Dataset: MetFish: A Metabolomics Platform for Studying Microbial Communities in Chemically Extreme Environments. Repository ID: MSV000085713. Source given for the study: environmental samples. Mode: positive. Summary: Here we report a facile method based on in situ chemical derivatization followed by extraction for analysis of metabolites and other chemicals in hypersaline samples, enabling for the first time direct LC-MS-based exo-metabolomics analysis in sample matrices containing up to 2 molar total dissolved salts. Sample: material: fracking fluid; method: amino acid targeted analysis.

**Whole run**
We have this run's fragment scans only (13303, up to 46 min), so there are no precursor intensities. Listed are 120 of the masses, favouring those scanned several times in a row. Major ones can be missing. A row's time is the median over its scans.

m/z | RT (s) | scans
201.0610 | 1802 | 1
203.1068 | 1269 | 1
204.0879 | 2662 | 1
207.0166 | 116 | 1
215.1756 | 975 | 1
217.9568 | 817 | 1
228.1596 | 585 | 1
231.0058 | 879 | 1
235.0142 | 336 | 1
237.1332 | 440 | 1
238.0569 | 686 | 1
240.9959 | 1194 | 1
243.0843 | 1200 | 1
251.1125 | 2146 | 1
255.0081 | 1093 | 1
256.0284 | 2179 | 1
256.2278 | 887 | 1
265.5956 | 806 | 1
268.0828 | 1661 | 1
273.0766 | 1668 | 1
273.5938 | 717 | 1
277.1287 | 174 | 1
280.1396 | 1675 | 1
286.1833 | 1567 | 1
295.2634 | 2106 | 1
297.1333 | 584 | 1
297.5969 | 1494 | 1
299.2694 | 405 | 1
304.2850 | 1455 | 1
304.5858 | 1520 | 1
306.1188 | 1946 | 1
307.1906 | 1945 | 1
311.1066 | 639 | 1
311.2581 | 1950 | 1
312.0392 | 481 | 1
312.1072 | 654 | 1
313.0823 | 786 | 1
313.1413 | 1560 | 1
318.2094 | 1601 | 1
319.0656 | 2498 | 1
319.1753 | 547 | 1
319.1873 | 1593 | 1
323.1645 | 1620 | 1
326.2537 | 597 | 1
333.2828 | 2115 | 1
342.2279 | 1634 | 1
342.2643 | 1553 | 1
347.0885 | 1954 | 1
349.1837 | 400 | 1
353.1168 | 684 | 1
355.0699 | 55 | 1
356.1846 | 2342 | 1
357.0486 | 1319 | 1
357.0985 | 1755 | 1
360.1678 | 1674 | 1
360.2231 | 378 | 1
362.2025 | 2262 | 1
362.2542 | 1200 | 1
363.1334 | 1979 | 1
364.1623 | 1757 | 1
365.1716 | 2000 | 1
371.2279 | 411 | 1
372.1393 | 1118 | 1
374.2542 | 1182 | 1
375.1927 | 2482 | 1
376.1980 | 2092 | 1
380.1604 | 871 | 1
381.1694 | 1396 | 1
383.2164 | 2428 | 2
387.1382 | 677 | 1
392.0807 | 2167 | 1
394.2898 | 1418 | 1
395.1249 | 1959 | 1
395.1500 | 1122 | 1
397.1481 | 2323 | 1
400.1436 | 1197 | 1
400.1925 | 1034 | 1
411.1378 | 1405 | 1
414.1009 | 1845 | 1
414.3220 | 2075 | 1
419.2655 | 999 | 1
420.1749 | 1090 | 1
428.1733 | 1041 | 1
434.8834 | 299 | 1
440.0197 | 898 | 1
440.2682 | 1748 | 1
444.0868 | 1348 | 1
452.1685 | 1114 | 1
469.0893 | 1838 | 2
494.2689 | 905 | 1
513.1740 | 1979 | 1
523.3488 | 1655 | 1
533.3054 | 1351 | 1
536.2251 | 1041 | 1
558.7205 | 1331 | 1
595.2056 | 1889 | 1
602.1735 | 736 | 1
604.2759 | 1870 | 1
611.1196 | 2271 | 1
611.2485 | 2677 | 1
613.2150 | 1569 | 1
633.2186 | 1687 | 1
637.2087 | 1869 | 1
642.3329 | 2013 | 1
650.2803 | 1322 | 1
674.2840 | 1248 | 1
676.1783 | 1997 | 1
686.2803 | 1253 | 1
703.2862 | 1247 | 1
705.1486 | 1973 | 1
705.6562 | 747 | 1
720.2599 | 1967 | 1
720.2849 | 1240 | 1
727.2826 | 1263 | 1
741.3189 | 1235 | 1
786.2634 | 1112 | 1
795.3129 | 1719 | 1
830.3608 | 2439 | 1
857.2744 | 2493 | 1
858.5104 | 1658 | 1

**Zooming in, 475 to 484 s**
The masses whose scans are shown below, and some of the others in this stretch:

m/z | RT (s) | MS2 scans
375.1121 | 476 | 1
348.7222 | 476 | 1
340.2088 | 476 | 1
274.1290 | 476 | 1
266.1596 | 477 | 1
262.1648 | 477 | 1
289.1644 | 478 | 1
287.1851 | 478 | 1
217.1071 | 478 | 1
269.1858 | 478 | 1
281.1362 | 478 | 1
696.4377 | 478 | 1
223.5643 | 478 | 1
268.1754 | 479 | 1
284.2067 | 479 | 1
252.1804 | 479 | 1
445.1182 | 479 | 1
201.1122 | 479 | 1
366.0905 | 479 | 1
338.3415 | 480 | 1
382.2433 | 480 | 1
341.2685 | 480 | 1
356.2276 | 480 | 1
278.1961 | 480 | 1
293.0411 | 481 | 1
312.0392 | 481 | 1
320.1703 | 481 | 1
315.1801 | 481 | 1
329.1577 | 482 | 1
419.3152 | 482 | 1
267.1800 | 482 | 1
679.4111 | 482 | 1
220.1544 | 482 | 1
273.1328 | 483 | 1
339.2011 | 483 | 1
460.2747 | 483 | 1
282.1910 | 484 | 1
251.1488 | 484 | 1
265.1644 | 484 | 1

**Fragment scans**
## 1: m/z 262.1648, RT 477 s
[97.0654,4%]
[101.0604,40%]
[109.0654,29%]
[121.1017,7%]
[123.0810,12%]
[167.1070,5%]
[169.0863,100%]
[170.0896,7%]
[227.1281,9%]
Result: C12H24NO5+; most likely C12H20O5 as [M+NH4]+. No structure assigned.
Peaks:
m/z 97.0654 C6H9O+
m/z 101.0604 C5H9O2+
m/z 109.0654 C7H9O+
m/z 121.1017 C9H13+
m/z 123.0810 C8H11O+
m/z 167.1070 C10H15O2+
m/z 169.0863 C9H13O3+
m/z 227.1281 C12H19O4+ (H2O + NH3 lost)

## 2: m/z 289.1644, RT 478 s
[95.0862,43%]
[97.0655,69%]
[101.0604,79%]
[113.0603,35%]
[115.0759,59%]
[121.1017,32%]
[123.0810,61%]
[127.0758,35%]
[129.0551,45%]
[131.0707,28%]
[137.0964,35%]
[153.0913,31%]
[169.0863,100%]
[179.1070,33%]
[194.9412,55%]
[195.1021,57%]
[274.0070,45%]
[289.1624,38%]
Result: Composition C14H25O6+; not identified further.
Peaks:
m/z 95.0862 C7H11+
m/z 97.0655 C6H9O+
m/z 101.0604 C5H9O2+
m/z 113.0603 C6H9O2+
m/z 115.0759 C6H11O2+
m/z 121.1017 C9H13+
m/z 123.0810 C8H11O+
m/z 127.0758 C7H11O2+
m/z 129.0551 C6H9O3+
m/z 131.0707 C6H11O3+
m/z 137.0964 C9H13O+
m/z 153.0913 C9H13O2+
m/z 169.0863 C9H13O3+
m/z 179.1070 C11H15O2+
m/z 195.1021 C11H15O3+

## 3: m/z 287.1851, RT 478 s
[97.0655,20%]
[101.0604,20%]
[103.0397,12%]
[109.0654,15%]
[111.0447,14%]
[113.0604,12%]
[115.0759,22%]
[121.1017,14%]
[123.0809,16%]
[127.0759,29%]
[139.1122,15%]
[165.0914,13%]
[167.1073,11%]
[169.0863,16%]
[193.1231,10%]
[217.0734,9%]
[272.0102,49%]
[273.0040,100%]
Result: By mass alone: 127.0759 C7H11O2+, 123.0809 C8H11O+, 121.1017 C9H13+, 115.0759 C6H11O2+, 113.0604 C6H9O2+, 111.0447 C6H7O2+, 109.0654 C7H9O+, 103.0397 C4H7O3+, 101.0604 C5H9O2+, 97.0655 C6H9O+. No confident formula. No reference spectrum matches.

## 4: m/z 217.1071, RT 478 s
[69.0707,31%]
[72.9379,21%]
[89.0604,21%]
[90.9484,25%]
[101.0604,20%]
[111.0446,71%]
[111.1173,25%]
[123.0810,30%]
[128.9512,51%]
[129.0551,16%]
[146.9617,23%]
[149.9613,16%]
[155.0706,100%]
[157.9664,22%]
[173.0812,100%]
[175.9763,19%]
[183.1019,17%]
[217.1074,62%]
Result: Tentative composition C10H17O5+.
Peaks:
m/z 69.0707 C5H9+
m/z 89.0604 C4H9O2+
m/z 101.0604 C5H9O2+
m/z 111.0446 C6H7O2+
m/z 111.1173 C8H15+
m/z 123.0810 C8H11O+ (C2H6O4 lost)
m/z 129.0551 C6H9O3+ (C4H8O2 lost)
m/z 155.0706 C8H11O3+ (C2H6O2 lost)
m/z 173.0812 C8H13O4+ (C2H4O lost)
m/z 217.1074 precursor

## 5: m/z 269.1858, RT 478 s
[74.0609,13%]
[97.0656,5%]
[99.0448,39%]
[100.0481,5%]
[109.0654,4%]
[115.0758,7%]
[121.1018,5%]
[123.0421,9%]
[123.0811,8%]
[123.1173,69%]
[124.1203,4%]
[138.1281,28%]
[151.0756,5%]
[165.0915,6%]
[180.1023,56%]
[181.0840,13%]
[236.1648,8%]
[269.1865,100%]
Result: By mass alone: 138.1281 C9H16N+, 123.1173 C9H15+, 123.0811 C8H11O+, 121.1018 C9H13+, 115.0758 C6H11O2+, 109.0654 C7H9O+, 99.0448 C5H7O2+, 97.0656 C6H9O+, 74.0609 C3H8NO+. Tentative formulas, best first: C14H25N2O3+, score 0.33. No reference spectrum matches.

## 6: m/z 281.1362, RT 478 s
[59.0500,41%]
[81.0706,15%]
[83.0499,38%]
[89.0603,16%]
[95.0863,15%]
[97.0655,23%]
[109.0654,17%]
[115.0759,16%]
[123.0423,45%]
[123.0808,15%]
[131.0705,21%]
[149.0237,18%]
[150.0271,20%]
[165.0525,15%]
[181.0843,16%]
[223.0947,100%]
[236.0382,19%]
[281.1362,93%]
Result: Tentative composition C13H22NaO5+.
Peaks:
m/z 59.0500 C3H7O+
m/z 81.0706 C6H9+
m/z 83.0499 C5H7O+
m/z 89.0603 C4H9O2+
m/z 95.0863 C7H11+
m/z 97.0655 C6H9O+
m/z 109.0654 C7H9O+
m/z 115.0759 C6H11O2+
m/z 123.0423 C5H8NaO2+
m/z 123.0808 C8H11O+
m/z 131.0705 C6H11O3+
m/z 165.0525 C7H10NaO3+
m/z 181.0843 C8H14NaO3+
m/z 223.0947 C10H16NaO4+ (C3H6O lost)
m/z 281.1362 precursor

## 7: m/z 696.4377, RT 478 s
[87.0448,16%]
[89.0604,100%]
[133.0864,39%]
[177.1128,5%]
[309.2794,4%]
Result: Likely HO-PEG15-OH, OCCOCCOCCOCCOCCOCCOCCOCCOCCOCCOCCOCCOCCOCCOCCO (C30H62O16, [M+NH4]+). Class: Organooxygen compounds.
Peaks:
m/z 87.0448 C4H7O2+
m/z 89.0604 C4H9O2+ from *CCOCCO
m/z 133.0864 C6H13O3+ from *CCOCCOCCO
m/z 177.1128 C8H17O4+ from *CCOCCOCCOCCO
m/z 309.2794 C20H37O2+
Chance of each structure for C30H62O16 [M+NH4]+:
HO-PEG15-OH, OCCOCCOCCOCCOCCOCCOCCOCCOCCOCCOCCOCCOCCOCCOCCO (88%)
not listed (12%)

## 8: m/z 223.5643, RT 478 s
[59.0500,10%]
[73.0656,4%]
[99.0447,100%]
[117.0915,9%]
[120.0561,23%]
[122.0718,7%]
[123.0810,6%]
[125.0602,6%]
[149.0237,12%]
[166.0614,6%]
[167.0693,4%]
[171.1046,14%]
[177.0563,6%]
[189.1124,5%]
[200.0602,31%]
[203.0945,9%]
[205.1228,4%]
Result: No confident formula. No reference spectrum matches.

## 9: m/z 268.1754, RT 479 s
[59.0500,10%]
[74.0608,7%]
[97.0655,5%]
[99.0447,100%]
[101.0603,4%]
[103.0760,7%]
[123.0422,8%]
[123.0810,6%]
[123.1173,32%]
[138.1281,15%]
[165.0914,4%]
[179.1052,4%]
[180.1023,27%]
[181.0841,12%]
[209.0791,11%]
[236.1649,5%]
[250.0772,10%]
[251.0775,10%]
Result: By mass alone: 123.1173 C9H15+, 123.0810 C8H11O+, 103.0760 C5H11O2+, 74.0608 C3H8NO+, 59.0500 C3H7O+. Tentative formulas, best first: C11H26NO6+, score 0.37. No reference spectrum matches.

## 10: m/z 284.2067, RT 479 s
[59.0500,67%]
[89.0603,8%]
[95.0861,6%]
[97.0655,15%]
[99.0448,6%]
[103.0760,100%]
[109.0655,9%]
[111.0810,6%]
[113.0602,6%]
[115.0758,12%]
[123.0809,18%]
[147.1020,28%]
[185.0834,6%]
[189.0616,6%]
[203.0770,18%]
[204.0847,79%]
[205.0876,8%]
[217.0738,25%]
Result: Tentatively 2,5,8,11,14,17-Hexaoxaoctadecane, COCCOCCOCCOCCOCCOC or a related isomer (C12H26O6, [M+NH4]+). Class: Organooxygen compounds.
Peaks:
m/z 59.0500 C3H7O+
m/z 89.0603 C4H9O2+
m/z 95.0861 C7H11+
m/z 97.0655 C6H9O+
m/z 99.0448 C5H7O2+
m/z 103.0760 C5H11O2+
m/z 109.0655 C7H9O+
m/z 111.0810 C7H11O+
m/z 113.0602 C6H9O2+
m/z 115.0758 C6H11O2+
m/z 123.0809 C8H11O+
m/z 147.1020 C7H15O3+
Chance of each structure for C12H26O6 [M+NH4]+:
2,5,8,11,14,17-Hexaoxaoctadecane, COCCOCCOCCOCCOCCOC (43%)
not listed (57%)

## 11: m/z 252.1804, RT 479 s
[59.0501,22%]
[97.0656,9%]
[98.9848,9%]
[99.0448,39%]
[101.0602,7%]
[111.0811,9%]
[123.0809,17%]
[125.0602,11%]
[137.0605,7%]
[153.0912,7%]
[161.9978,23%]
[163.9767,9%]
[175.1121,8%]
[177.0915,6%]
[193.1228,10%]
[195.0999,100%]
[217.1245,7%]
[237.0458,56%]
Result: By mass alone: 59.0501 C3H7O+. No confident formula. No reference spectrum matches.

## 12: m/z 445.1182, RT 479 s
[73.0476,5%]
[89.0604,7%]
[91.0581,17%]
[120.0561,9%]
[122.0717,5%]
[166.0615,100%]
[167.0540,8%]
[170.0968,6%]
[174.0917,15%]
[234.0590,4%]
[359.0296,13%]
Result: By mass alone: 120.0561 C6H6N3+, 89.0604 C4H9O2+. No confident formula. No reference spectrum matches.

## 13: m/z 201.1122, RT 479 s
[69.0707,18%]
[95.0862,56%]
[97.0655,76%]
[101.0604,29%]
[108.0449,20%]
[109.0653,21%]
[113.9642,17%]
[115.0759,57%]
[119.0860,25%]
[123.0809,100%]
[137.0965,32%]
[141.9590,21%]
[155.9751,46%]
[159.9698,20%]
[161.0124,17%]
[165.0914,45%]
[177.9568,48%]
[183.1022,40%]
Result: Neutral losses: H2O to 183.1022, 2 H2O to 165.0914, CH2O2 + H2O to 137.0965, C5H8O4 to 69.0707. Tentative formulas, best first: C10H17O4+, score 0.88. Under C10H17O4+: fragment formulas: 183.1022 C10H15O3+, 165.0914 C10H13O2+, 137.0965 C9H13O+, 123.0809 C8H11O+, 119.0860 C9H11+, 115.0759 C6H11O2+, 109.0653 C7H9O+, 101.0604 C5H9O2+, 97.0655 C6H9O+, 95.0862 C7H11+, 69.0707 C5H9+. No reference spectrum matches.

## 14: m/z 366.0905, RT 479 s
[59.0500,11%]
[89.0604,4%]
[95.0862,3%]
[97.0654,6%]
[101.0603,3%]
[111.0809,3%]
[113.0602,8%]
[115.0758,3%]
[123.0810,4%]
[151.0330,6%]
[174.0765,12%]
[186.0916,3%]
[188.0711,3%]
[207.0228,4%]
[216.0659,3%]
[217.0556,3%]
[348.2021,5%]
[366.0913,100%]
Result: By mass alone: 123.0810 C8H11O+, 115.0758 C6H11O2+, 113.0602 C6H9O2+, 111.0809 C7H11O+, 101.0603 C5H9O2+, 97.0654 C6H9O+, 95.0862 C7H11+, 89.0604 C4H9O2+, 59.0500 C3H7O+. Possible markers: 89.0604 (polyethylene glycol unit). Tentative formulas, best first: C18H18ClFNO4+, score 0.14. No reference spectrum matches.

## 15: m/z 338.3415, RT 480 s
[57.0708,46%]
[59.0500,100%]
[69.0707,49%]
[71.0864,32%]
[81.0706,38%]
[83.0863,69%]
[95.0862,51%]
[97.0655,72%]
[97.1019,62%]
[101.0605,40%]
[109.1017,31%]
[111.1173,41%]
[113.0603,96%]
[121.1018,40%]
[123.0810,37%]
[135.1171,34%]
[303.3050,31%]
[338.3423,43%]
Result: A weak lead: FA 22:1 amide, C22H43NO, [M+H]+.
Peaks:
m/z 57.0708 C4H9+
m/z 59.0500 C3H7O+
m/z 69.0707 C5H9+
m/z 71.0864 C5H11+
m/z 81.0706 C6H9+
m/z 83.0863 C6H11+
m/z 95.0862 C7H11+
m/z 97.0655 C6H9O+
m/z 97.1019 C7H13+
m/z 109.1017 C8H13+
m/z 111.1173 C8H15+
m/z 121.1018 C9H13+
m/z 123.0810 C8H11O+
m/z 135.1171 C10H15+
m/z 303.3050 C22H39+ (H2O + NH3 lost)
m/z 338.3423 precursor

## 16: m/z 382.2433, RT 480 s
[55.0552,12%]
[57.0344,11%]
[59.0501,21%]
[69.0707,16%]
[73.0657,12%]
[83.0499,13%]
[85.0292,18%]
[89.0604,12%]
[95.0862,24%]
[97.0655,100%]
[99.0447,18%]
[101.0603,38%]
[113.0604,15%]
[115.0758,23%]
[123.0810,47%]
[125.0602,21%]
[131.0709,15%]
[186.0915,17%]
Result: C17H36NO8+; most likely C17H32O8 as [M+NH4]+. No structure assigned.
Peaks:
m/z 55.0552 C4H7+
m/z 57.0344 C3H5O+
m/z 59.0501 C3H7O+
m/z 69.0707 C5H9+
m/z 73.0657 C4H9O+
m/z 83.0499 C5H7O+
m/z 85.0292 C4H5O2+
m/z 89.0604 C4H9O2+
m/z 95.0862 C7H11+
m/z 97.0655 C6H9O+
m/z 99.0447 C5H7O2+
m/z 101.0603 C5H9O2+
m/z 113.0604 C6H9O2+
m/z 115.0758 C6H11O2+
m/z 123.0810 C8H11O+
m/z 125.0602 C7H9O2+
m/z 131.0709 C6H11O3+
m/z 186.0915 C12H12NO+

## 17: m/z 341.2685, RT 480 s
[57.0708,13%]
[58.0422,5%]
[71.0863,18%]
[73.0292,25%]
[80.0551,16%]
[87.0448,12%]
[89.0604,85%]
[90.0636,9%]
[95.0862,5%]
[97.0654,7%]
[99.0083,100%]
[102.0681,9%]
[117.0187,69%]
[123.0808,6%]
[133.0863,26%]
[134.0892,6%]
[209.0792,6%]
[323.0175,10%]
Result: C20H37O4+; most likely C20H36O4 as [M+H]+. No structure assigned. Class: Fatty Acyls.
Peaks:
m/z 57.0708 C4H9+
m/z 71.0863 C5H11+
m/z 73.0292 C3H5O2+
m/z 87.0448 C4H7O2+
m/z 95.0862 C7H11+
m/z 97.0654 C6H9O+
m/z 99.0083 C4H3O3+
m/z 117.0187 C4H5O4+
m/z 123.0808 C8H11O+

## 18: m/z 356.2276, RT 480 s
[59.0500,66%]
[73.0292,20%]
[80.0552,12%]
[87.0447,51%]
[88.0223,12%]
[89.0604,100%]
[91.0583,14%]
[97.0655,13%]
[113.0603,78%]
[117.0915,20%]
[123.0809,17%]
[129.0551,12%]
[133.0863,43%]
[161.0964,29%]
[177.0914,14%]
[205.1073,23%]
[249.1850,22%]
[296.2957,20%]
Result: By mass alone: 129.0551 C6H9O3+, 123.0809 C8H11O+, 117.0915 C6H13O2+, 113.0603 C6H9O2+, 97.0655 C6H9O+, 89.0604 C4H9O2+, 87.0447 C4H7O2+, 73.0292 C3H5O2+, 59.0500 C3H7O+. Possible markers: 89.0604 (polyethylene glycol unit). Tentative formulas, best first: C15H34NO8+, score 0.45. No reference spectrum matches.

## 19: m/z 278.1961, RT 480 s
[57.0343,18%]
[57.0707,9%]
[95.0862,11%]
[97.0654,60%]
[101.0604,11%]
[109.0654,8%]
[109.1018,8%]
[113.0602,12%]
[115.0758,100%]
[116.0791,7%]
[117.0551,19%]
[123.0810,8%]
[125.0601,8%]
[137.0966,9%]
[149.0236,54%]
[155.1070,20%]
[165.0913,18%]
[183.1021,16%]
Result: C13H28NO5+; most likely C13H24O5 as [M+NH4]+. No structure assigned.
Peaks:
m/z 57.0343 C3H5O+
m/z 57.0707 C4H9+
m/z 95.0862 C7H11+
m/z 97.0654 C6H9O+
m/z 101.0604 C5H9O2+
m/z 109.0654 C7H9O+
m/z 109.1018 C8H13+
m/z 113.0602 C6H9O2+
m/z 115.0758 C6H11O2+
m/z 117.0551 C5H9O3+
m/z 123.0810 C8H11O+
m/z 125.0601 C7H9O2+
m/z 137.0966 C9H13O+
m/z 165.0913 C10H13O2+
m/z 183.1021 C10H15O3+

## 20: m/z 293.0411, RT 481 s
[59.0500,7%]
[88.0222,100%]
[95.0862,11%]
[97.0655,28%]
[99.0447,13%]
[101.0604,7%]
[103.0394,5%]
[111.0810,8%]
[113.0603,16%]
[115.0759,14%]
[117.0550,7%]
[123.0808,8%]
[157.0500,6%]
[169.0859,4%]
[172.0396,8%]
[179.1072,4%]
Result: By mass alone: 123.0808 C8H11O+, 117.0550 C5H9O3+, 115.0759 C6H11O2+, 113.0603 C6H9O2+, 111.0810 C7H11O+, 101.0604 C5H9O2+, 99.0447 C5H7O2+, 97.0655 C6H9O+, 95.0862 C7H11+, 59.0500 C3H7O+. Tentative formulas, best first: C13H13N2O2S2+, score 0.10. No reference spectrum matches.

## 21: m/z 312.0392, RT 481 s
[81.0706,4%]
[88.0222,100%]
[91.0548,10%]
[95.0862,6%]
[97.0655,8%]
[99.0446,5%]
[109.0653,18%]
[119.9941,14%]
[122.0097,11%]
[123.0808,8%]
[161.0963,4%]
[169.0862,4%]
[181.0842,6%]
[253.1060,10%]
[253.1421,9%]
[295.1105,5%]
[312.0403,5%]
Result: By mass alone: 109.0653 C7H9O+, 99.0446 C5H7O2+, 97.0655 C6H9O+, 95.0862 C7H11+, 91.0548 C7H7+. Tentative formulas, best first: C9H14NO9S+, score 0.12. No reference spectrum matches.

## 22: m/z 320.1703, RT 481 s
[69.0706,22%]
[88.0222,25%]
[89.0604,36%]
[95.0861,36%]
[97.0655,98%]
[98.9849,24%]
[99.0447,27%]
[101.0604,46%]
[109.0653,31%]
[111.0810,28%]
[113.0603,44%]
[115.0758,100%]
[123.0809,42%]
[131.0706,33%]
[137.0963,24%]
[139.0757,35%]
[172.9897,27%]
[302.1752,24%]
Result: C14H26NO7+; most likely C14H22O7 as [M+NH4]+. No structure assigned.
Peaks:
m/z 69.0706 C5H9+
m/z 89.0604 C4H9O2+
m/z 95.0861 C7H11+
m/z 97.0655 C6H9O+
m/z 99.0447 C5H7O2+
m/z 101.0604 C5H9O2+
m/z 109.0653 C7H9O+
m/z 111.0810 C7H11O+
m/z 113.0603 C6H9O2+
m/z 115.0758 C6H11O2+
m/z 123.0809 C8H11O+
m/z 131.0706 C6H11O3+
m/z 137.0963 C9H13O+
m/z 139.0757 C8H11O2+

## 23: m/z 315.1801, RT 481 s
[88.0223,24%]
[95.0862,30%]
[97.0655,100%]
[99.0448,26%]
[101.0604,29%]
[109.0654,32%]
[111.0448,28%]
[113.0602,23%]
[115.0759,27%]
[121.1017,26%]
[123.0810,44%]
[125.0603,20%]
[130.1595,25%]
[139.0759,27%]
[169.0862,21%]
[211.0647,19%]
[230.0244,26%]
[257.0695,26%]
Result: Tentative composition C16H27O6+.
Peaks:
m/z 95.0862 C7H11+
m/z 97.0655 C6H9O+
m/z 99.0448 C5H7O2+
m/z 101.0604 C5H9O2+
m/z 109.0654 C7H9O+
m/z 111.0448 C6H7O2+
m/z 113.0602 C6H9O2+
m/z 115.0759 C6H11O2+
m/z 121.1017 C9H13+
m/z 123.0810 C8H11O+
m/z 125.0603 C7H9O2+
m/z 139.0759 C8H11O2+
m/z 169.0862 C9H13O3+

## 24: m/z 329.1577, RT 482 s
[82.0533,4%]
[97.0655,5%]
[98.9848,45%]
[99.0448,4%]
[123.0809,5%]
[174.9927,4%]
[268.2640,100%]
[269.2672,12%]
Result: Tentative composition C14H26NaO7+. Another ion of the same compound would help confirm this. Some main peaks are unassigned, so the spectrum may be mixed.

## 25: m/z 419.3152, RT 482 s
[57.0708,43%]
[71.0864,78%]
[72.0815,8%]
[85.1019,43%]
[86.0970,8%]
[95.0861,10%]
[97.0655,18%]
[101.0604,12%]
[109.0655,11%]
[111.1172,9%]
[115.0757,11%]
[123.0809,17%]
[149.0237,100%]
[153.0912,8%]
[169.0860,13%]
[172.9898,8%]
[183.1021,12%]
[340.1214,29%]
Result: Tentative formulas, best first: C26H43O4+, score 0.60. Under C26H43O4+: fragment formulas: 183.1021 C10H15O3+, 169.0860 C9H13O3+, 153.0912 C9H13O2+, 149.0237 C8H5O3+, 123.0809 C8H11O+, 115.0757 C6H11O2+, 111.1172 C8H15+, 109.0655 C7H9O+, 101.0604 C5H9O2+, 97.0655 C6H9O+, 95.0861 C7H11+, 85.1019 C6H13+, 71.0864 C5H11+, 57.0708 C4H9+. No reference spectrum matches.

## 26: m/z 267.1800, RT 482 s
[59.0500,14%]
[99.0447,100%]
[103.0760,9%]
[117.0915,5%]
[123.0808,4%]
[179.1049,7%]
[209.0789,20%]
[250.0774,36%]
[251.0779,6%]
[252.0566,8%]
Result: Appears at about the same time as scan 10, and the two masses fit one molecule, C12H26O6, as [M+NH4]+ there and [M+H]+ here. From this scan alone: By mass alone: 103.0760 C5H11O2+, 59.0500 C3H7O+. No confident formula. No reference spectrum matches.

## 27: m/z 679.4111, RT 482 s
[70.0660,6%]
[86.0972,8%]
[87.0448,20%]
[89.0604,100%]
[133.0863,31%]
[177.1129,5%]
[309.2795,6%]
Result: Elutes with scan 7, and together they fit one molecule, C30H62O16, as [M+NH4]+ there and [M+H]+ here. Likely HO-PEG15-OH, OCCOCCOCCOCCOCCOCCOCCOCCOCCOCCOCCOCCOCCOCCOCCO (C30H62O16, [M+H]+). Class: Organooxygen compounds.
Peaks:
m/z 87.0448 C4H7O2+
m/z 89.0604 C4H9O2+ from *CCOCCO
m/z 133.0863 C6H13O3+ from *CCOCCOCCO
m/z 177.1129 C8H17O4+ from *CCOCCOCCOCCO
m/z 309.2795 C20H37O2+
Chance of each structure for C30H62O16 [M+H]+:
HO-PEG15-OH, OCCOCCOCCOCCOCCOCCOCCOCCOCCOCCOCCOCCOCCOCCOCCO (84%)
not listed (16%)

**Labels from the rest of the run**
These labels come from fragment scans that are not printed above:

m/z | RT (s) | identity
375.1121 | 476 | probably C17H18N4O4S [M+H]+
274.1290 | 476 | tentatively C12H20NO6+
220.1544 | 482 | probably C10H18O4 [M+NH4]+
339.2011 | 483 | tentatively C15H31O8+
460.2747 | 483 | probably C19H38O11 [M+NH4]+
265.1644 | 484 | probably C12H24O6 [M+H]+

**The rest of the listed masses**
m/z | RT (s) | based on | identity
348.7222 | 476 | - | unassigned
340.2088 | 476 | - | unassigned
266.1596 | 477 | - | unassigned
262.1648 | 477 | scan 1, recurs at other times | probably C12H20O5 [M+NH4]+ (perhaps background, or a peak's tail)
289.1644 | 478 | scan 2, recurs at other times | C14H25O6+ (perhaps background, or a peak's tail)
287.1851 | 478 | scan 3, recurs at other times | unassigned (perhaps background, or a peak's tail)
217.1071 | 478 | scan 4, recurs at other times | tentatively C10H17O5+ (perhaps background, or a peak's tail)
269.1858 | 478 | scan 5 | unassigned
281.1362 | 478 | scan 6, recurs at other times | tentatively C13H22NaO5+ (perhaps background, or a peak's tail)
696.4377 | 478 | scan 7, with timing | probably [M+NH4]+ of the molecule that gives 679.4111 (likely HO-PEG15-OH), usually a lab contaminant
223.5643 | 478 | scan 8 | unassigned
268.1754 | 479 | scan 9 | unassigned
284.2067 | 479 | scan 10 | tentatively 2,5,8,11,14,17-Hexaoxaoctadecane or an isomer, C12H26O6 [M+NH4]+, usually a lab contaminant
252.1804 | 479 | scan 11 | unassigned
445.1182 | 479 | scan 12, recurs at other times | unassigned (perhaps background, or a peak's tail)
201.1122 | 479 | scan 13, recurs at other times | unassigned (perhaps background, or a peak's tail)
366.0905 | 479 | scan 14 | unassigned
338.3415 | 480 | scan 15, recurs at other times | tentatively FA 22:1 amide, C22H43NO [M+H]+, usually a lab contaminant (perhaps background, or a peak's tail)
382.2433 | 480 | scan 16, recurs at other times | probably C17H32O8 [M+NH4]+ (perhaps background, or a peak's tail)
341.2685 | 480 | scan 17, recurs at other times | probably C20H36O4 [M+H]+ (perhaps background, or a peak's tail)
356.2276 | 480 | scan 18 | unassigned
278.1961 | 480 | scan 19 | probably C13H24O5 [M+NH4]+
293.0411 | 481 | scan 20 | unassigned
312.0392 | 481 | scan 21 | unassigned
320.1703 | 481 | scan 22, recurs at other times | probably C14H22O7 [M+NH4]+ (perhaps background, or a peak's tail)
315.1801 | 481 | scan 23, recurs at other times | tentatively C16H27O6+ (perhaps background, or a peak's tail)
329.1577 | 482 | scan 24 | tentatively C14H26NaO7+ (the spectrum may be mixed)
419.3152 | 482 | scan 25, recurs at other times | unassigned (perhaps background, or a peak's tail)
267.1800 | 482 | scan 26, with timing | probably [M+H]+ of the molecule that gives 284.2067 (tentatively 2,5,8,11,14,17-Hexaoxaoctadecane or an isomer), usually a lab contaminant
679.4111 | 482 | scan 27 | likely HO-PEG15-OH, C30H62O16 [M+H]+, usually a lab contaminant
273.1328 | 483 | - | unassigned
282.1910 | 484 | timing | probably [M+NH4]+ of the molecule that gives 265.1644 (C12H24O6)
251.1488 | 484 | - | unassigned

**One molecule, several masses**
- At 479 s, 2 masses probably come from one molecule, tentatively 2,5,8,11,14,17-Hexaoxaoctadecane or an isomer (C12H26O6), usually a lab contaminant: 284.2067 [M+NH4]+ and 267.1800 [M+H]+.
- At 482 s, 2 masses probably come from one molecule, likely HO-PEG15-OH (C30H62O16), usually a lab contaminant: 679.4111 [M+H]+ and 696.4377 [M+NH4]+.
- At 484 s, 2 masses probably come from one molecule, C12H24O6: 265.1644 [M+H]+ and 282.1910 [M+NH4]+.